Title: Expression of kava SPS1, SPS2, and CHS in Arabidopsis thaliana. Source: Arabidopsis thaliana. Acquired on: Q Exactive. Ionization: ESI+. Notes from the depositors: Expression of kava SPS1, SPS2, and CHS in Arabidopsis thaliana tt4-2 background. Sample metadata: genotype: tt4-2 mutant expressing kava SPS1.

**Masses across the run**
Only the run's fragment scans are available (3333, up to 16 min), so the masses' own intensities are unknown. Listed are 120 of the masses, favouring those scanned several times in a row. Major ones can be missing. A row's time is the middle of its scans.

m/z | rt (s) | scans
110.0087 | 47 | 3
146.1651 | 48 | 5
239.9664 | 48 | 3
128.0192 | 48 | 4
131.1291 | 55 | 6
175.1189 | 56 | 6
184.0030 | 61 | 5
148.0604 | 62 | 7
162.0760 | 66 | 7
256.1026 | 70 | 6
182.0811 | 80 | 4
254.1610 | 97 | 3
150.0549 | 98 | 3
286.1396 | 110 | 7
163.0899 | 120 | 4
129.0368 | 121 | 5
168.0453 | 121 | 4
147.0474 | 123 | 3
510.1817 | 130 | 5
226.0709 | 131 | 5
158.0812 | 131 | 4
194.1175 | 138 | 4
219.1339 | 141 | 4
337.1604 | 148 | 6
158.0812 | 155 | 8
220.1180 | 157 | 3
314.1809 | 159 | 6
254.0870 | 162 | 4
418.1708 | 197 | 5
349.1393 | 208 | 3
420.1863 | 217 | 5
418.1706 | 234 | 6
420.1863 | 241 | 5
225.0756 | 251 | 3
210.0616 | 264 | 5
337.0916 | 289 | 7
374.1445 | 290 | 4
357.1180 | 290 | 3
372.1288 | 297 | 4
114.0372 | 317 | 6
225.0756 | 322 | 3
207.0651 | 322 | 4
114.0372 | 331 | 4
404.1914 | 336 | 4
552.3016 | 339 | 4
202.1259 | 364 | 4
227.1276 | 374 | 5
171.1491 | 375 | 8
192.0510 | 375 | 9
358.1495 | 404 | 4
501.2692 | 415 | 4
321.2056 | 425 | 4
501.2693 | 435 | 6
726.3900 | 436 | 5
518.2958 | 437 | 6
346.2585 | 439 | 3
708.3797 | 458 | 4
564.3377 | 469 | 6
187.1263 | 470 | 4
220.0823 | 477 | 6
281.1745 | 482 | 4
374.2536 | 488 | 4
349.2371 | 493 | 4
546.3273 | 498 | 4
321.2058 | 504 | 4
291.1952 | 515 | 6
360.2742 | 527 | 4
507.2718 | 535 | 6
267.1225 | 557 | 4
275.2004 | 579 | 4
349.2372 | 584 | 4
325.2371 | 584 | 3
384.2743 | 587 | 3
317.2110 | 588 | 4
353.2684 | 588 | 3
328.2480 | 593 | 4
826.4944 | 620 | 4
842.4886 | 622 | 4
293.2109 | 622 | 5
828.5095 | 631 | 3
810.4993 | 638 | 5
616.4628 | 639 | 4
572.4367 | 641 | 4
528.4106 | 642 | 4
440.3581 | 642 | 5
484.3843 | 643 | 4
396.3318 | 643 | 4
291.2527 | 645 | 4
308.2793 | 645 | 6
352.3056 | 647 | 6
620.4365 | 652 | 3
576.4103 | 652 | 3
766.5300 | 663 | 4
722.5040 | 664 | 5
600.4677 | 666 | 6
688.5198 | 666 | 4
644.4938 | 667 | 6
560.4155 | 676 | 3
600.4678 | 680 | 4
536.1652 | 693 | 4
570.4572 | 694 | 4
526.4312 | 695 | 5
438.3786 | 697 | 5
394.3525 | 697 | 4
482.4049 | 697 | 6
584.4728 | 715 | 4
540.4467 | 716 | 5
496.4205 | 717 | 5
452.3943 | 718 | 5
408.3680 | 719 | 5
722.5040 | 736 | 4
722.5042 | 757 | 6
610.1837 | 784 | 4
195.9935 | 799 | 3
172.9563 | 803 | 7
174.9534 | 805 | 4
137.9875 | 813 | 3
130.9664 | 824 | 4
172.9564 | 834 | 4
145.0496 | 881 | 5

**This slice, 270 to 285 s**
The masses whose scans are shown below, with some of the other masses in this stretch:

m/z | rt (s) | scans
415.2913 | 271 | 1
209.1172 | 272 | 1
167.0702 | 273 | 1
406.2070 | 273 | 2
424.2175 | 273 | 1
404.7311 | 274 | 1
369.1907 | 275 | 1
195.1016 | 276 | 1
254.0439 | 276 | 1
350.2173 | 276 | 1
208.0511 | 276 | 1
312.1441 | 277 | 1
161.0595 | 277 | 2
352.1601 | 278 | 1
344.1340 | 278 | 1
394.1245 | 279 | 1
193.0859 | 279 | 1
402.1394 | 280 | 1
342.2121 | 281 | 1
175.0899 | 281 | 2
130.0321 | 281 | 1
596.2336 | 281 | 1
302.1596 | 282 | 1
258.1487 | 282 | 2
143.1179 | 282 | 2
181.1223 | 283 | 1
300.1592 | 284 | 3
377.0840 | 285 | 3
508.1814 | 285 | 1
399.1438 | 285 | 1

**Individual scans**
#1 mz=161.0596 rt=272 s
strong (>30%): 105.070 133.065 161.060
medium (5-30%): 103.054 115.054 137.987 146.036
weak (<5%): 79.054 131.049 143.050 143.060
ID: Ion formula C10H9O2+; adduct and structure open. May be an in-source fragment.
Annotated peaks:
- 161.060 C10H9O2+ (precursor)
- 146.036 C9H6O2+•
- 133.065 C9H9O+ (loss of CO)
- 131.049 C9H7O+ (loss of CH2O)
- 115.054 C9H7+ (loss of CH2O2)
- 105.070 C8H9+ (loss of C2O2)
- 103.054 C8H7+ (loss of C2H2O2)
- 79.054 C6H7+ (loss of C4H2O2)

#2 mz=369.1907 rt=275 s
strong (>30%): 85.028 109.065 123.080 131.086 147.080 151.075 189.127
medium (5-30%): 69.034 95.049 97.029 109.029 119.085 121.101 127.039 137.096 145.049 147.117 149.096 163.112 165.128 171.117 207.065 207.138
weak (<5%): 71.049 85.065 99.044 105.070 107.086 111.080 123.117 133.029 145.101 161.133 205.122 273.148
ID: Ion formula C19H29O7+; adduct and structure open.
Annotated peaks:
- 207.138 C13H19O2+ (loss of C6H10O5)
- 207.065 C11H11O4+ (loss of C8H18O3)
- 189.127 C13H17O+ (loss of C6H12O6)
- 171.117 C13H15+ (loss of C6H14O7)
- 165.128 C11H17O+
- 163.112 C11H15O+
- 161.133 C12H17+
- 151.075 C9H11O2+
- 149.096 C10H13O+
- 147.117 C11H15+
- 147.080 C10H11O+
- 145.049 C6H9O4+
- 137.096 C9H13O+
- 131.086 C10H11+
- 127.039 C6H7O3+
- 123.080 C8H11O+
- 121.101 C9H13+
- 119.085 C9H11+
- 109.065 C7H9O+
- 109.029 C6H5O2+
- 107.086 C8H11+
- 99.044 C5H7O2+
- 97.029 C5H5O2+
- 95.049 C6H7O+
- 85.065 C5H9O+
- 85.028 C4H5O2+
- 69.034 C4H5O+

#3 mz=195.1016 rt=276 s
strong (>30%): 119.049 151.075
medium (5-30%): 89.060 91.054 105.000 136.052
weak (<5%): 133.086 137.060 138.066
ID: Ion formula C11H15O3+; adduct and structure open. Class: Phenols.
Annotated peaks:
- 151.075 C9H11O2+ (loss of C2H4O)
- 136.052 C8H8O2+•
- 119.049 C8H7O+ (loss of C3H8O2)
- 91.054 C7H7+ (loss of C4H8O3)

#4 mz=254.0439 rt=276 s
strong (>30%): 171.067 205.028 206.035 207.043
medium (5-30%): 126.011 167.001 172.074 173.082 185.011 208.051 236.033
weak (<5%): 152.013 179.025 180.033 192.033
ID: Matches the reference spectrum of Imidacloprid-olefin. Formula C9H8ClN5O2, ion [M+H]+, structure O=[N+]([O-])Nc1nccn1Cc1ccc(Cl)nc1.
Annotated peaks:
- 236.033 C9H7ClN5O+ (loss of H2O)
- 180.033 C8H7ClN3+ (loss of CH2N2O2)
- 173.082 C9H9N4+ (loss of ClNO2)
- 171.067 C9H7N4+ (loss of H2ClNO2)
- 126.011 C6H5ClN+ (piece *Cc1ccc(Cl)nc1)

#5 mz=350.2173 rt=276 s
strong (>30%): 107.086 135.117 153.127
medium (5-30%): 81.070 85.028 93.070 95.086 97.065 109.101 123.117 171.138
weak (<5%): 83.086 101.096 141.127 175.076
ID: Likely formula C16H28O7 ([M+NH4]+, ion C16H32NO7+).
Annotated peaks:
- 171.138 C10H19O2+ (loss of C6H13NO5)
- 153.127 C10H17O+ (loss of C6H15NO6)
- 135.117 C10H15+
- 123.117 C9H15+
- 109.101 C8H13+
- 107.086 C8H11+
- 101.096 C6H13O+
- 97.065 C6H9O+
- 95.086 C7H11+
- 93.070 C7H9+
- 85.028 C4H5O2+
- 81.070 C6H9+

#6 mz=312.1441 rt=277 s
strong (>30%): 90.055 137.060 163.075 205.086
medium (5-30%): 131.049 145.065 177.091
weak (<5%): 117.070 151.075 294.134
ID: Likely formula C15H21NO6 ([M+H]+, ion C15H22NO6+).
Ranked candidates for C15H21NO6 [M+H]+:
- 0.13 COc1cc(CCC(O)CC(=O)NC(C)C(=O)O)ccc1O (in silico)
- 0.87 not listed
Annotated peaks:
- 205.086 C12H13O3+ (loss of C3H9NO3)
- 177.091 C11H13O2+ (loss of C4H9NO4)
- 163.075 C10H11O2+ (loss of C5H11NO4)
- 151.075 C9H11O2+ (loss of C6H11NO4)
- 145.065 C10H9O+ (loss of C5H13NO5)
- 137.060 C8H9O2+ (loss of C7H13NO4)
- 131.049 C9H7O+ (loss of C6H15NO5)
- 90.055 C3H8NO2+

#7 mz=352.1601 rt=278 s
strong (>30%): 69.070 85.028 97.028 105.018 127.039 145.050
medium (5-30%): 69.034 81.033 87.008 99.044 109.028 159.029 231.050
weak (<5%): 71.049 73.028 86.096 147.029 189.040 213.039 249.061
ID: Likely formula C14H22O9 ([M+NH4]+, ion C14H26NO9+).
Ranked candidates for C14H22O9 [M+NH4]+:
- 0.10 CC(C)=CCOC1OC(COC(=O)CC(=O)O)C(O)C(O)C1O (in silico)
- 0.04 C=CC(C)(C)OC1OC(COC(=O)CC(=O)O)C(O)C(O)C1O (in silico)
- 0.86 not listed
Annotated peaks:
- 249.061 C9H13O8+ (loss of C5H13NO)
- 189.040 C7H9O6+ (loss of C7H17NO3)
- 159.029 C6H7O5+ (loss of C8H19NO4)
- 145.050 C6H9O4+
- 127.039 C6H7O3+
- 109.028 C6H5O2+
- 105.018 C3H5O4+
- 99.044 C5H7O2+
- 97.028 C5H5O2+
- 87.008 C3H3O3+
- 85.028 C4H5O2+
- 81.033 C5H5O+
- 73.028 C3H5O2+
- 69.070 C5H9+
- 69.034 C4H5O+

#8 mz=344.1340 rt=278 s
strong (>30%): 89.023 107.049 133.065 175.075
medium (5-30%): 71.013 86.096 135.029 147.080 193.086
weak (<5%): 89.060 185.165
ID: Tentative composition C15H22NO8+.
Annotated peaks:
- 193.086 C11H13O3+ (loss of C4H9NO5)
- 175.075 C11H11O2+ (loss of C4H11NO6)
- 147.080 C10H11O+ (loss of C5H11NO7)
- 135.029 C4H7O5+
- 133.065 C9H9O+
- 107.049 C7H7O+
- 89.023 C3H5O3+
- 86.096 C5H12N+
- 71.013 C3H3O2+

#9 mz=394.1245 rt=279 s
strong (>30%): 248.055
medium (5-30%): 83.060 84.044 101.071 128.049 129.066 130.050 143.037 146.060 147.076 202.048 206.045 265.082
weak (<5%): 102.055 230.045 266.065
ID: Likely formula C17H19N3O8 ([M+H]+, ion C17H20N3O8+).
Annotated peaks:
- 266.065 C12H12NO6+ (loss of C5H8N2O2)
- 265.082 C12H13N2O5+ (loss of C5H7NO3)
- 248.055 C12H10NO5+ (loss of C5H10N2O3)
- 206.045 C10H8NO4+ (loss of C7H12N2O4)
- 147.076 C5H11N2O3+
- 146.060 C9H8NO+
- 143.037 C9H5NO+•
- 130.050 C5H8NO3+
- 129.066 C5H9N2O2+
- 128.049 C9H6N+
- 102.055 C4H8NO2+
- 101.071 C4H9N2O+
- 84.044 C4H6NO+
- 83.060 C4H7N2+

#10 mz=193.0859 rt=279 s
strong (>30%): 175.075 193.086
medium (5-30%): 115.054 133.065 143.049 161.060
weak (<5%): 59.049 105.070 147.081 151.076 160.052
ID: Ion formula C11H13O3+; adduct and structure open.
Annotated peaks:
- 193.086 C11H13O3+ (precursor)
- 175.075 C11H11O2+ (loss of H2O)
- 161.060 C10H9O2+ (loss of CH4O)
- 151.076 C9H11O2+ (loss of C2H2O)
- 147.081 C10H11O+ (loss of CH2O2)
- 143.049 C10H7O+
- 133.065 C9H9O+ (loss of C2H4O2)
- 115.054 C9H7+ (loss of C2H6O3)
- 105.070 C8H9+ (loss of C3H4O3)
- 59.049 C3H7O+ (loss of C8H6O2)

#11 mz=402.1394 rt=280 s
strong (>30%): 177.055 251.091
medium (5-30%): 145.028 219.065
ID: Likely formula C17H20O10 ([M+NH4]+, ion C17H24NO10+). Class: Cinnamic acids and derivatives.
Annotated peaks:
- 251.091 C13H15O5+ (loss of C4H9NO5)
- 219.065 C12H11O4+ (loss of C5H13NO6)
- 177.055 C10H9O3+
- 145.028 C9H5O2+

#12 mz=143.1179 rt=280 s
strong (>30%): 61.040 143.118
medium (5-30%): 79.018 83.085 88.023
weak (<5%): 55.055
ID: Likely formula C7H14N2O ([M+H]+, ion C7H15N2O+).
Ranked candidates for C7H14N2O [M+H]+:
- 0.35 cyclohexylurea, NC(=O)NC1CCCCC1
- 0.04 N-cyclohexyl-N-methylnitrous amide, CN(N=O)C1CCCCC1
- 0.61 not listed
Annotated peaks:
- 143.118 C7H15N2O+ (precursor)
- 83.085 C6H11+ (loss of CH4N2O)
- 55.055 C4H7+ (loss of C3H8N2O)

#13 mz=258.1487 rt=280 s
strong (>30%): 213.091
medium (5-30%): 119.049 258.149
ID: Ion formula C16H20NO2+; adduct and structure open.
Annotated peaks:
- 258.149 C16H20NO2+ (precursor)
- 213.091 C14H13O2+ (loss of C2H7N)
- 119.049 C8H7O+ (loss of C8H13NO)

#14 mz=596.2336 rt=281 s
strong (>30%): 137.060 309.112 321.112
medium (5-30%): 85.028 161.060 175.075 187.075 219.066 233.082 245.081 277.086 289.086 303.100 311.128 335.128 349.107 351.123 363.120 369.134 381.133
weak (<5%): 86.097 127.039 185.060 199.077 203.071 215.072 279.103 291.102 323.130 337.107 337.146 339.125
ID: Likely formula C28H34O13 ([M+NH4]+, ion C28H38NO13+).
Annotated peaks:
- 369.134 C21H21O6+
- 321.112 C20H17O4+
- 311.128 C19H19O4+
- 309.112 C19H17O4+
- 291.102 C19H15O3+
- 289.086 C19H13O3+
- 277.086 C18H13O3+
- 245.081 C14H13O4+
- 233.082 C13H13O4+
- 187.075 C12H11O2+
- 175.075 C11H11O2+
- 161.060 C10H9O2+
- 137.060 C8H9O2+
- 85.028 C4H5O2+

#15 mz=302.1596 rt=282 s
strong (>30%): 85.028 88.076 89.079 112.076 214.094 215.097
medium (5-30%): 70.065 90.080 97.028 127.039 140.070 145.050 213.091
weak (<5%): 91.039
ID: Ion formula C14H24NO6+; adduct and structure open. This scan alone may not settle the call.
Annotated peaks:
- 213.091 C14H13O2+
- 145.050 C6H9O4+ (loss of C8H15NO2)
- 127.039 C6H7O3+ (loss of C8H17NO3)
- 97.028 C5H5O2+
- 91.039 C3H7O3+
- 85.028 C4H5O2+

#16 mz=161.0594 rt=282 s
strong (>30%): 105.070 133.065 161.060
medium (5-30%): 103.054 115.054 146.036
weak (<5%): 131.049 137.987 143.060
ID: Ion formula C10H9O2+; adduct and structure open. May be an in-source fragment.
Annotated peaks:
- 161.060 C10H9O2+ (precursor)
- 146.036 C9H6O2+•
- 133.065 C9H9O+ (loss of CO)
- 131.049 C9H7O+ (loss of CH2O)
- 115.054 C9H7+ (loss of CH2O2)
- 105.070 C8H9+ (loss of C2O2)
- 103.054 C8H7+ (loss of C2H2O2)

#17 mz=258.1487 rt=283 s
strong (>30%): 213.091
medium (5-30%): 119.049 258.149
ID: Ion formula C16H20NO2+; adduct and structure open.
Annotated peaks:
- 258.149 C16H20NO2+ (precursor)
- 213.091 C14H13O2+ (loss of C2H7N)
- 119.049 C8H7O+ (loss of C8H13NO)

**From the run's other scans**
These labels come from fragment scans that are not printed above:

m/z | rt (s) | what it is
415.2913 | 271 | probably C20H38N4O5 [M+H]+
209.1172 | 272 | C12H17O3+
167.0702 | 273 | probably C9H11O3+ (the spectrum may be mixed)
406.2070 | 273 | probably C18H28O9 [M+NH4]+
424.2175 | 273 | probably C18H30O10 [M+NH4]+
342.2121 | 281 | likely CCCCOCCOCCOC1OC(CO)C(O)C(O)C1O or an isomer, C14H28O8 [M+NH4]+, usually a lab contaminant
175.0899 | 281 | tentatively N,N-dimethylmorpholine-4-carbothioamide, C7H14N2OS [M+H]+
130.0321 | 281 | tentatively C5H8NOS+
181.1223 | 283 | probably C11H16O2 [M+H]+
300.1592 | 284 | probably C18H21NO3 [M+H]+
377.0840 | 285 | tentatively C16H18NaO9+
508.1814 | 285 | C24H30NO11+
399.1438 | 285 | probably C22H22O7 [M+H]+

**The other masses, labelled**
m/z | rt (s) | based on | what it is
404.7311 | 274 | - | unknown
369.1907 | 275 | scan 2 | C19H29O7+
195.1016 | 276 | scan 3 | C11H15O3+
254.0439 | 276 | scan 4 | putatively Imidacloprid-olefin, C9H8ClN5O2 [M+H]+
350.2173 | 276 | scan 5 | probably C16H28O7 [M+NH4]+
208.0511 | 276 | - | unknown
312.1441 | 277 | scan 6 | probably C15H21NO6 [M+H]+
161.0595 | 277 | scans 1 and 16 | C10H9O2+
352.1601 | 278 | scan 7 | probably C14H22O9 [M+NH4]+
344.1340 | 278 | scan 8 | tentatively C15H22NO8+
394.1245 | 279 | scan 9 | probably C17H19N3O8 [M+H]+
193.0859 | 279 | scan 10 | C11H13O3+
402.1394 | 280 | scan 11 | probably C17H20O10 [M+NH4]+
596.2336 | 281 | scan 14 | probably C28H34O13 [M+NH4]+
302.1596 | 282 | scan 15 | probably C14H24NO6+
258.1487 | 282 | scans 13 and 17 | C16H20NO2+
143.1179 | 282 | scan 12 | probably C7H14N2O [M+H]+